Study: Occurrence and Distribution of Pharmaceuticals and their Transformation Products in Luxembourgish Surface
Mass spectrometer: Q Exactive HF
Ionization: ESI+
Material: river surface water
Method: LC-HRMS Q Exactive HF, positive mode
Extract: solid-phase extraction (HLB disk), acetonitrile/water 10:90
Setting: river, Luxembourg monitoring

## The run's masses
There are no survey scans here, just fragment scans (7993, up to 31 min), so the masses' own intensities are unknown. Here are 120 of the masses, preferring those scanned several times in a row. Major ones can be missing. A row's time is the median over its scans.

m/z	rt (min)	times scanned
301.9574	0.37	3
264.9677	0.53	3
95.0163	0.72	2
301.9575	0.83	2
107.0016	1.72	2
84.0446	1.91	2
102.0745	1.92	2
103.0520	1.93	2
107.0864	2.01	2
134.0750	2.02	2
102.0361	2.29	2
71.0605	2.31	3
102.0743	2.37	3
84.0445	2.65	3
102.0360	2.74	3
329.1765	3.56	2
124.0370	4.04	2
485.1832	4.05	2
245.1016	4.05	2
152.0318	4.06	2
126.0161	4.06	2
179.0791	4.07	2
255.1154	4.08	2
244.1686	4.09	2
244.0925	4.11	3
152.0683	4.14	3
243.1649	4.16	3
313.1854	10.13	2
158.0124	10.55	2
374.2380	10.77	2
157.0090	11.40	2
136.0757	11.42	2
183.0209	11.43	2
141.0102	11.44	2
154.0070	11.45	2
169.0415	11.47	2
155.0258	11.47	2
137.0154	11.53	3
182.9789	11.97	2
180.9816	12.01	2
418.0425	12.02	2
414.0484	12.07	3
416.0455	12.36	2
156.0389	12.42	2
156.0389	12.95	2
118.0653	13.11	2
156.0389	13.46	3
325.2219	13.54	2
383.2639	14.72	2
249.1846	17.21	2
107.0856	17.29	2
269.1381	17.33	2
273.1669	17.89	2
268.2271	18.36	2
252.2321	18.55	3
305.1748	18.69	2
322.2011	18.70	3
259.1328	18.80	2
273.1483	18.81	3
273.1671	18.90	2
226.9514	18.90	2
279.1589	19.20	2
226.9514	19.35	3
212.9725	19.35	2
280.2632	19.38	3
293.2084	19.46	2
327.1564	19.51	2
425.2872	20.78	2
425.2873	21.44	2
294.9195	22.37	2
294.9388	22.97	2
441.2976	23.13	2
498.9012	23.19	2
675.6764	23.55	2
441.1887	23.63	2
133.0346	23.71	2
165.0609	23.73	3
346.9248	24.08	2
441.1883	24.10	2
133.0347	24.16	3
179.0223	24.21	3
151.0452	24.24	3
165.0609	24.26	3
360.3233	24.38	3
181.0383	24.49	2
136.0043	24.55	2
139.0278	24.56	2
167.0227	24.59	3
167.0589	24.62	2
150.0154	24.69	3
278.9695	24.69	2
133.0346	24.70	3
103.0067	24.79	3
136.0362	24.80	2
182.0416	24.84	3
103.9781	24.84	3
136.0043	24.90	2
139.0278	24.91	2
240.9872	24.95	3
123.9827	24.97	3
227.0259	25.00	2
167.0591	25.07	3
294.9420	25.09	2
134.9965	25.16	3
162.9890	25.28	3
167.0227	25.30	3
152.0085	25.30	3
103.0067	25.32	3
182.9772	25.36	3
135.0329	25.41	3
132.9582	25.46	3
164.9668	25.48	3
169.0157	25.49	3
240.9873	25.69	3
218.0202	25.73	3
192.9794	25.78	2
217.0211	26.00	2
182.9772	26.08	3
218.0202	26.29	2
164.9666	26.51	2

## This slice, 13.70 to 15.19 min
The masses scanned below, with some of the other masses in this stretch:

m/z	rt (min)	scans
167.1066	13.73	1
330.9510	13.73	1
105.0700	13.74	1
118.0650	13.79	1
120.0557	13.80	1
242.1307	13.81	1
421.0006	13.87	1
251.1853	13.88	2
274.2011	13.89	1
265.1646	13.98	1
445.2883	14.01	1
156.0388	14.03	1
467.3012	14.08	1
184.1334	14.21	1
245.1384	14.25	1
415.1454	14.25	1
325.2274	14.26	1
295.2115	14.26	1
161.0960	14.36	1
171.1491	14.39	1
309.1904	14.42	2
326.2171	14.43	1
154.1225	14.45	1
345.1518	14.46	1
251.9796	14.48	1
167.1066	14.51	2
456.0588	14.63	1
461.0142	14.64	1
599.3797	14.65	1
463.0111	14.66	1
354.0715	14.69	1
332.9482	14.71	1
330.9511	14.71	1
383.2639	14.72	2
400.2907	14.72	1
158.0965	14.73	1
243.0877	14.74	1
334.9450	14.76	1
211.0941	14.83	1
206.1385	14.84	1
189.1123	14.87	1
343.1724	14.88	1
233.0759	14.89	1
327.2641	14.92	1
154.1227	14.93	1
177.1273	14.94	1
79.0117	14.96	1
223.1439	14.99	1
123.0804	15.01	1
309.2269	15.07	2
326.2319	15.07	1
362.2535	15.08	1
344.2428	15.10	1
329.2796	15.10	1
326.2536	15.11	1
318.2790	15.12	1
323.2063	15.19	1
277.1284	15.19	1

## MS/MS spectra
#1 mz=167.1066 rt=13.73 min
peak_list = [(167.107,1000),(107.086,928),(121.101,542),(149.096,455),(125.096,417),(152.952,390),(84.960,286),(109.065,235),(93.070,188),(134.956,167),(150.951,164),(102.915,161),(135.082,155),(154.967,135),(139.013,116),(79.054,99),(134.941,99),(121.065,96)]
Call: Ion formula C10H15O2+; adduct and structure open. This scan alone may not settle the call.
Peaks: 167.107 = precursor | 149.096 = C10H13O+ (loss of H2O) | 135.082 = C9H11O+ (loss of CH4O) | 125.096 = C8H13O+ (loss of C2H2O) | 121.101 = C9H13+ (loss of CH2O2) | 121.065 = C8H9O+ (loss of C2H6O) | 109.065 = C7H9O+ (loss of C3H6O) | 107.086 = C8H11+ (loss of C2H4O2) | 93.070 = C7H9+ (loss of C3H6O2) | 79.054 = C6H7+ (loss of C4H8O2)

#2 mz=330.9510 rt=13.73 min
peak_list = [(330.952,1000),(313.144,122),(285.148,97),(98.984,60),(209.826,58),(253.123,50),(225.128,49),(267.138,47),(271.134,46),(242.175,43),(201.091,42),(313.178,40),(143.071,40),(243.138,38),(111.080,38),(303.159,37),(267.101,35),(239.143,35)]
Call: Best ion formula, uncertain: C8H11Cl3NaO6+. Another ion of the same compound would help confirm this.

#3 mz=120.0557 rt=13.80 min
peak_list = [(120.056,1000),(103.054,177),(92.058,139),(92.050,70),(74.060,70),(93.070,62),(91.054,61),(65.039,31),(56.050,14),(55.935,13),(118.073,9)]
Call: Ion formula C6H6N3+; adduct and structure open.

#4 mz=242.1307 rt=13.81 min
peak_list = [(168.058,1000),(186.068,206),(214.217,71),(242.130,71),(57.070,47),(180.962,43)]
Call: Precursor loses C4H8 to 186.068. Ranked ion formulas (unconfirmed): C13H21ClNO+, score 0.48.

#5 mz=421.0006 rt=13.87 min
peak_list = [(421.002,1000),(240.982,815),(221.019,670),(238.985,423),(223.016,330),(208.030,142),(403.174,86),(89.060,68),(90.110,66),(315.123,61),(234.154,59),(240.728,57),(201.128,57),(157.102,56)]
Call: [M+Na]+ of C12H19Cl3O8; a weak lead is Sucralose, OCC1OC(OC2(CCl)OC(CCl)C(O)C2O)C(O)C(O)C1Cl or something close to it. The selected precursor is its M+2 isotope peak.

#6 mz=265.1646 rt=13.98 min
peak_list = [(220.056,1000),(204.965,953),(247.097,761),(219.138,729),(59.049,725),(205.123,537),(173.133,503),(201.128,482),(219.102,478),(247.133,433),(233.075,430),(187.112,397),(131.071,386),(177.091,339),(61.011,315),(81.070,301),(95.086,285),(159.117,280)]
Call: Best ion formula, uncertain: C12H25O6+. The call may need more than this one scan.

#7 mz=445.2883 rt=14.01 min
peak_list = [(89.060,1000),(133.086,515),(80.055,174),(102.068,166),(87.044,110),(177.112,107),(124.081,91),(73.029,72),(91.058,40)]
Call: By mass alone: 133.086 C6H13O3+, 89.060 C4H9O2+, 87.044 C4H7O2+, 73.029 C3H5O2+. Commonly read as 133.086 (polyethylene glycol unit), 89.060 (polyethylene glycol unit), though other structures fit.

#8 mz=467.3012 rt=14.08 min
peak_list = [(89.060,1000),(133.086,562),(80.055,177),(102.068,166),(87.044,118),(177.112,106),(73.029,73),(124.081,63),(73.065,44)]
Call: By mass alone: 133.086 C6H13O3+, 89.060 C4H9O2+, 87.044 C4H7O2+, 73.029 C3H5O2+. Commonly read as 133.086 (polyethylene glycol unit), 89.060 (polyethylene glycol unit), though other structures fit. Ranked ion formulas (unconfirmed): C26H43O7+, score 0.41.

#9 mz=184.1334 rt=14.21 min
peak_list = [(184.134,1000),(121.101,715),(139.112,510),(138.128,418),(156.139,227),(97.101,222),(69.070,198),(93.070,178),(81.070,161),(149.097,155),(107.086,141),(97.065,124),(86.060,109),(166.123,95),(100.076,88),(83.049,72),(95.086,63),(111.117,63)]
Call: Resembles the [M+H-H2O]+ spectrum of Sebacic acid (O=C(O)CCCCCCCCC(=O)O, m/z 185.1172); the precursor differs by +HN -O. Ion formula C10H18NO2+. The formula is firmer than the structure.
Peaks: 184.134 = precursor | 166.123 = C10H16NO+ (loss of H2O) | 156.139 = C9H18NO+ (loss of CO) | 149.097 = C10H13O+ (loss of H2O + NH3) | 139.112 = C9H15O+ (loss of CH3NO) | 138.128 = C9H16N+ (loss of CH2O2) | 121.101 = C9H13+ (loss of CH5NO2) | 111.117 = C8H15+ (loss of C2H3NO2) | 107.086 = C8H11+ (loss of C2H7NO2) | 97.101 = C7H13+ (loss of C3H5NO2) | 97.065 = C6H9O+ (loss of C4H9NO) | 95.086 = C7H11+ (loss of C3H7NO2) | 93.070 = C7H9+ (loss of C3H9NO2) | 83.049 = C5H7O+ | 81.070 = C6H9+ | 69.070 = C5H9+

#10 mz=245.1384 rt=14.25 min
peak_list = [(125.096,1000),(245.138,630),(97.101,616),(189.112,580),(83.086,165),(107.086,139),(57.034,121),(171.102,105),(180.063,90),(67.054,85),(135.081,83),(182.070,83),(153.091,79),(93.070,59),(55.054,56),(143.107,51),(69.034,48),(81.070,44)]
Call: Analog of Diethyl 2-methyl-3-oxosuccinate (CCOC(=O)C(=O)C(C)C(=O)OCC); mass difference +42.0470, +C3H6. That gives C12H20O5 ([M+H]+). Treat the relationship as a lead only.
Peaks: 245.138 = precursor | 189.112 = C9H17O4+ (loss of C3H4O) | 171.102 = C9H15O3+ (loss of C3H6O2) | 153.091 = C9H13O2+ (loss of C3H8O3) | 135.081 = C9H11O+ | 125.096 = C8H13O+ | 107.086 = C8H11+ | 97.101 = C7H13+ | 93.070 = C7H9+ | 83.086 = C6H11+ | 81.070 = C6H9+ | 69.034 = C4H5O+ | 67.054 = C5H7+ | 57.034 = C3H5O+ | 55.054 = C4H7+

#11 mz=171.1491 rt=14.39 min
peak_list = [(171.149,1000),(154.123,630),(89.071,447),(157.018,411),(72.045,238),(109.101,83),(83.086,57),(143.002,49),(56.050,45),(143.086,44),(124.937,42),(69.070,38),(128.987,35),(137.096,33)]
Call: Likely formula C9H18N2O ([M+H]+, ion C9H19N2O+).
Peaks: 171.149 = precursor | 154.123 = C9H16NO+ (loss of NH3) | 109.101 = C8H13+ (loss of CH6N2O) | 89.071 = C3H9N2O+ (loss of C6H10) | 83.086 = C6H11+ (loss of C3H8N2O) | 72.045 = C3H6NO+ (loss of C6H13N) | 69.070 = C5H9+ | 56.050 = C3H6N+

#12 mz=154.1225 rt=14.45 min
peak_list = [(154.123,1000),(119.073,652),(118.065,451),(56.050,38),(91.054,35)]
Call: Ion formula C9H16NO+; adduct and structure open.

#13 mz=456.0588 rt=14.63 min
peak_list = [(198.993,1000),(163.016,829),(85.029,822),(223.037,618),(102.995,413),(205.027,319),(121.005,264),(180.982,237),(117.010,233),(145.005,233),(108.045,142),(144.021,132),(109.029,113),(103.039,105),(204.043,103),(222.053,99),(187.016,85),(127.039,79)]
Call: Likely formula C14H21Cl3O9 ([M+NH4]+, ion C14H25Cl3NO9+).
Peaks: 223.037 = C8H12ClO5+ | 222.053 = C8H13ClNO4+ | 205.027 = C8H10ClO4+ | 204.043 = C8H11ClNO3+ | 198.993 = C6H9Cl2O3+ | 187.016 = C8H8ClO3+ | 180.982 = C6H7Cl2O2+ | 163.016 = C6H8ClO3+ | 145.005 = C6H6ClO2+ | 127.039 = C6H7O3+ | 121.005 = C4H6ClO2+ | 117.010 = C5H6ClO+ | 109.029 = C6H5O2+ | 103.039 = C4H7O3+ | 102.995 = C4H4ClO+ | 85.029 = C4H5O2+
Possible structures for C14H21Cl3O9 [M+NH4]+ (probability): CC(=O)OCC1OC(OC2(CCl)OC(CCl)C(O)C2O)C(O)C(O)C1Cl, p=44% | CC(=O)C1(OC2(CCl)OC(CCl)C(O)C2O)OC(CO)C(Cl)C(O)C1O, p=10% | CC(=O)OCC1OC(OC2(O)C(CCl)OC(CCl)C2O)C(O)C(O)C1Cl, p=9% | CC(=O)C1(CO)OC(OC2(CCl)OC(CCl)C(O)C2O)C(O)C(O)C1Cl, p=5% | none of these, p=32%

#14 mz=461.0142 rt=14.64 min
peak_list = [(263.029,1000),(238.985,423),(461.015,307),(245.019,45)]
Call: Elutes with scan 13, and together they fit one molecule, C14H21Cl3O9, as [M+NH4]+ there and [M+Na]+ here. So this ion is probably C14H21Cl3NaO9+.
Peaks: 461.015 = precursor | 263.029 = C8H13ClNaO6+ | 245.019 = C8H11ClNaO5+ | 238.985 = C6H10Cl2NaO4+
Possible structures for C14H21Cl3O9 [M+Na]+ (probability): CC(=O)OCC1OC(OC2(CCl)OC(CCl)C(O)C2O)C(O)C(O)C1Cl, p=43% | CC(=O)C1(CO)OC(OC2(CCl)OC(CCl)C(O)C2O)C(O)C(O)C1Cl, p=12% | CC(=O)C1(O)C(O)C(OC2(CCl)OC(CCl)C(O)C2O)OC(CO)C1Cl, p=10% | CC(=O)C1(OC2(CCl)OC(CCl)C(O)C2O)OC(CO)C(Cl)C(O)C1O, p=9% | CC(=O)OCC1OC(OC2(O)C(CCl)OC(CCl)C2O)C(O)C(O)C1Cl, p=6% | none of these, p=20%

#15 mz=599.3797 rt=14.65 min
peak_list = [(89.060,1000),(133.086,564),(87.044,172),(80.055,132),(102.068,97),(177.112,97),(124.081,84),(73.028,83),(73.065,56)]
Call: By mass alone: 133.086 C6H13O3+, 89.060 C4H9O2+, 87.044 C4H7O2+, 73.065 C4H9O+, 73.028 C3H5O2+. Commonly read as 133.086 (polyethylene glycol unit), 89.060 (polyethylene glycol unit), though other structures fit. Ranked ion formulas (unconfirmed): C32H55O10+, score 0.50.

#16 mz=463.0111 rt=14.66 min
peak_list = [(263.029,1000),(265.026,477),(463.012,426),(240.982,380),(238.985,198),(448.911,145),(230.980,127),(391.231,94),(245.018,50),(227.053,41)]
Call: Best ion formula, uncertain: C14H21Cl3NaO9+. The selected precursor is its M+2 isotope peak.

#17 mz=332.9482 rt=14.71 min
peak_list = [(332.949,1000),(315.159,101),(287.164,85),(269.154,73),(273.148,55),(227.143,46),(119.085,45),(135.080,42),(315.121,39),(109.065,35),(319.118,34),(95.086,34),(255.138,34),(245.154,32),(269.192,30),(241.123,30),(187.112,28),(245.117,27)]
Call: By mass alone: 119.085 C9H11+, 95.086 C7H11+.

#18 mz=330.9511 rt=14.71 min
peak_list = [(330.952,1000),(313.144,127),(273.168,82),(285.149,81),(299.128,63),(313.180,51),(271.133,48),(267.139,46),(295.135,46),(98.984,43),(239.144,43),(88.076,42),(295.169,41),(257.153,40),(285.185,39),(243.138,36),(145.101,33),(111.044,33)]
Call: By mass alone: 111.044 C6H7O2+, 88.076 C4H10NO+.

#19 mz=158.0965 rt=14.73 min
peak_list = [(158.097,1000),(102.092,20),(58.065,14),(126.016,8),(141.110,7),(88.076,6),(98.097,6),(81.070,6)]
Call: Ion formula C11H12N+; adduct and structure open. Another ion of the same compound would help confirm this.

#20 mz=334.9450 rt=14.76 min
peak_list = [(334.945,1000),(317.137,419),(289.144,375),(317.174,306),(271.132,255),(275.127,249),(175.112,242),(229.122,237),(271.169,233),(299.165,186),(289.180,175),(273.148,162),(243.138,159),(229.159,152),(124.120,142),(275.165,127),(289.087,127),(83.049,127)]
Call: Not annotated.

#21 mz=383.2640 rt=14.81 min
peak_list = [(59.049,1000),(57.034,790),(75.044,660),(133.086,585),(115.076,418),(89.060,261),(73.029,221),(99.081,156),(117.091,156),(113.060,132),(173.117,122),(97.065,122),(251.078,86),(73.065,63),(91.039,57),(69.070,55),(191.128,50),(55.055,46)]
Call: Likely formula C18H38O8 ([M+H]+, ion C18H39O8+). Class: Organooxygen compounds.
Peaks: 191.128 = C9H19O4+ | 173.117 = C9H17O3+ | 133.086 = C6H13O3+ | 117.091 = C6H13O2+ | 115.076 = C6H11O2+ | 113.060 = C6H9O2+ | 99.081 = C6H11O+ | 97.065 = C6H9O+ | 91.039 = C3H7O3+ | 89.060 = C4H9O2+ | 75.044 = C3H7O2+ | 73.065 = C4H9O+ | 73.029 = C3H5O2+ | 69.070 = C5H9+ | 59.049 = C3H7O+ | 57.034 = C3H5O+ | 55.055 = C4H7+

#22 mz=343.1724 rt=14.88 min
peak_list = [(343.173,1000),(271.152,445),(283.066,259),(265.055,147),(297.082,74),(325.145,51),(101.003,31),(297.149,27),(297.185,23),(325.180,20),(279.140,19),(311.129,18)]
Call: Best ion formula, uncertain: C15H28NaO7+. Another ion of the same compound would help confirm this.

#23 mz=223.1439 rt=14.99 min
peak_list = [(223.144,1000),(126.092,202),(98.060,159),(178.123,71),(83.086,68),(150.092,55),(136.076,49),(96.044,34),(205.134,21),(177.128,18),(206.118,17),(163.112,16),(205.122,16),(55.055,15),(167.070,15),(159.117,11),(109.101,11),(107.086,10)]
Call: Ion formula C12H19N2O2+; adduct and structure open.
Peaks: 223.144 = precursor | 206.118 = C12H16NO2+ (loss of NH3) | 205.134 = C12H17N2O+ (loss of H2O) | 178.123 = C11H16NO+ (loss of CH3NO) | 163.112 = C11H15O+ (loss of CH4N2O) | 150.092 = C9H12NO+ (loss of C3H7NO) | 136.076 = C8H10NO+ (loss of C4H9NO) | 126.092 = C7H12NO+ (loss of C5H7NO) | 109.101 = C8H13+ | 107.086 = C8H11+ | 98.060 = C5H8NO+ | 96.044 = C5H6NO+ | 83.086 = C6H11+ | 55.055 = C4H7+

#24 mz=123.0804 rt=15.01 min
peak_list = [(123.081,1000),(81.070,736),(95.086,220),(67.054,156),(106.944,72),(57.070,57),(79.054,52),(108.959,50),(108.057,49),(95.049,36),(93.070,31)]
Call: Ion formula C8H11O+; adduct and structure open. Possibly formed in the source.
Peaks: 123.081 = precursor | 95.086 = C7H11+ (loss of CO) | 95.049 = C6H7O+ (loss of C2H4) | 93.070 = C7H9+ (loss of CH2O) | 81.070 = C6H9+ (loss of C2H2O) | 79.054 = C6H7+ (loss of C2H4O) | 67.054 = C5H7+ (loss of C3H4O) | 57.070 = C4H9+ (loss of C4H2O)

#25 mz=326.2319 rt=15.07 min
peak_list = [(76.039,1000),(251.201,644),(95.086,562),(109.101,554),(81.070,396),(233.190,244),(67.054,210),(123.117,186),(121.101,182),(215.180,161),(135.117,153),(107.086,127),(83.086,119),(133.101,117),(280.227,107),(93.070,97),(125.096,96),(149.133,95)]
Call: Tentatively the lipid FA 16:2;O amide of glycine (C18H31NO4, [M+H]+).
Peaks: 280.227 = C17H30NO2+ (loss of CH2O2) | 251.201 = C16H27O2+ (loss of C2H5NO2) | 233.190 = C16H25O+ (loss of C2H7NO3) | 215.180 = C16H23+ | 149.133 = C11H17+ | 135.117 = C10H15+ | 133.101 = C10H13+ | 125.096 = C8H13O+ | 123.117 = C9H15+ | 121.101 = C9H13+ | 109.101 = C8H13+ | 107.086 = C8H11+ | 95.086 = C7H11+ | 93.070 = C7H9+ | 83.086 = C6H11+ | 81.070 = C6H9+ | 76.039 = C2H6NO2+ | 67.054 = C5H7+

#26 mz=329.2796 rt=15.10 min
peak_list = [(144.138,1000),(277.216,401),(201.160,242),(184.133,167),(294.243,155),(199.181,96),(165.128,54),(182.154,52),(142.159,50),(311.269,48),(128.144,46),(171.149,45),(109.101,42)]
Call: Best ion formula, uncertain: C18H37N2O3+. Another ion of the same compound would help confirm this.
Peaks: 311.269 = C18H35N2O2+ (loss of H2O) | 294.243 = C18H32NO2+ (loss of H2O + NH3) | 201.160 = C10H21N2O2+ | 199.181 = C11H23N2O+ | 184.133 = C10H18NO2+ | 182.154 = C11H20NO+ | 171.149 = C9H19N2O+ | 165.128 = C11H17O+ | 144.138 = C8H18NO+ | 142.159 = C9H20N+ | 128.144 = C8H18N+ | 109.101 = C8H13+

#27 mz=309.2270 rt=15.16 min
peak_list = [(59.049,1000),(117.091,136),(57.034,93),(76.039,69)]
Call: Likely formula C15H32O6 ([M+H]+, ion C15H33O6+).
Peaks: 117.091 = C6H13O2+ | 59.049 = C3H7O+ | 57.034 = C3H5O+
Possible structures for C15H32O6 [M+H]+ (probability): PPG (5), CC(O)COC(C)COC(C)COC(C)COC(C)CO, p=28% | CC(O)COCC(C)OC(C)COCC(C)OC(C)CO, p=8% | CC(O)COC(C)COCC(C)OCC(C)OCC(C)O, p=4% | OCCCOCCCOCCCOCCCOCCCO, p=3% | none of these, p=57%

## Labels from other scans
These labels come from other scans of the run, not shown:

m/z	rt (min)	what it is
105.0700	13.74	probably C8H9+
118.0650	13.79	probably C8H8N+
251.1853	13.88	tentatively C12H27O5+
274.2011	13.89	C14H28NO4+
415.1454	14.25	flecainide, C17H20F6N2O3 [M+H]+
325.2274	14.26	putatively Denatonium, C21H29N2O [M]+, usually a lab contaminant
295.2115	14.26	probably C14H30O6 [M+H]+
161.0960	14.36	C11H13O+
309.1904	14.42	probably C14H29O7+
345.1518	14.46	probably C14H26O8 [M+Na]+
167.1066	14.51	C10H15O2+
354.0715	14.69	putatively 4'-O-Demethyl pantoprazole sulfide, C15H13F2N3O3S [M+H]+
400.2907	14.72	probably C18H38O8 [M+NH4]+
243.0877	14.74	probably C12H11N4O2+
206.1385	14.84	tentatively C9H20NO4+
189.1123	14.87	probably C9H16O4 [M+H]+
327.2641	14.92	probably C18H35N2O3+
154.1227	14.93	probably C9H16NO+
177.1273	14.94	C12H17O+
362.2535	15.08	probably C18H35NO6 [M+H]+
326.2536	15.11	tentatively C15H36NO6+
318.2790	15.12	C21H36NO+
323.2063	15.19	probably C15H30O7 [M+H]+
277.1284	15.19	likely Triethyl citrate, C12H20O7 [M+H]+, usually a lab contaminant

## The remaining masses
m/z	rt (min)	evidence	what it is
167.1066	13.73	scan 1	probably C10H15O2+
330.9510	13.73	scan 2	tentatively C8H11Cl3NaO6+
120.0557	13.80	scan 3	probably C6H6N3+
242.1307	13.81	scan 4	no label
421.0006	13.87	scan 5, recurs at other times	perhaps an isotope peak of C12H19Cl3NaO8+ (perhaps background, or a peak's tail)
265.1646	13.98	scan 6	tentatively C12H25O6+
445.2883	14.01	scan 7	no label
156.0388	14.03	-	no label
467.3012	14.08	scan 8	no label
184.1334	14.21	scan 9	C10H18NO2+
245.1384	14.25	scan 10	probably C12H20O5 [M+H]+
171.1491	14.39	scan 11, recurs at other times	probably C9H18N2O [M+H]+ (perhaps background, or a peak's tail)
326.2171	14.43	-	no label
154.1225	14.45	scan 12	probably C9H16NO+
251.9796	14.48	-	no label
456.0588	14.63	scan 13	probably C14H21Cl3O9 [M+NH4]+
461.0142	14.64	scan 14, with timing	probably [M+Na]+ of the molecule that gives 456.0588 (C14H21Cl3O9)
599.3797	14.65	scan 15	no label
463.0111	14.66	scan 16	perhaps an isotope peak of C14H21Cl3NaO9+
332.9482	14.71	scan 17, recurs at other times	no label (perhaps background, or a peak's tail)
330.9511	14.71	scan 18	no label
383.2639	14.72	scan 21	probably C18H38O8 [M+H]+
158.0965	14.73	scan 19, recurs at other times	probably C11H12N+ (perhaps background, or a peak's tail)
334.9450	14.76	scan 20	no label
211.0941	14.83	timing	probably [M+Na]+ of the molecule that gives 189.1123 (C9H16O4)
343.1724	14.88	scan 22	tentatively C15H28NaO7+
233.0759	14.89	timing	probably [M+2Na-H]+ of the molecule that gives 189.1123 (C9H16O4)
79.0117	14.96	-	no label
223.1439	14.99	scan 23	C12H19N2O2+
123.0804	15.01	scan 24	C8H11O+
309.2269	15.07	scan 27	probably C15H32O6 [M+H]+
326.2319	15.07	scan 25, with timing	tentatively FA 16:2;O amide of glycine, C18H31NO4 [M+H]+, though it may just be [M+H-2H2O]+ of the molecule that gives 362.2535 (C18H35NO6)
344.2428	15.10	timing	probably [M+H-H2O]+ of the molecule that gives 362.2535 (C18H35NO6)
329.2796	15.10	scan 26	tentatively C18H37N2O3+

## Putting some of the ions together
- At 14.63 min, 2 masses probably come from one molecule, C14H21Cl3O9: 456.0588 [M+NH4]+ and 461.0142 [M+Na]+.
- At 14.87 min, 3 masses probably come from one molecule, C9H16O4: 189.1123 [M+H]+, 211.0941 [M+Na]+ and 233.0759 [M+2Na-H]+.
- At 15.08 min, 2 masses probably come from one molecule, C18H35NO6: 362.2535 [M+H]+ and 344.2428 [M+H-H2O]+.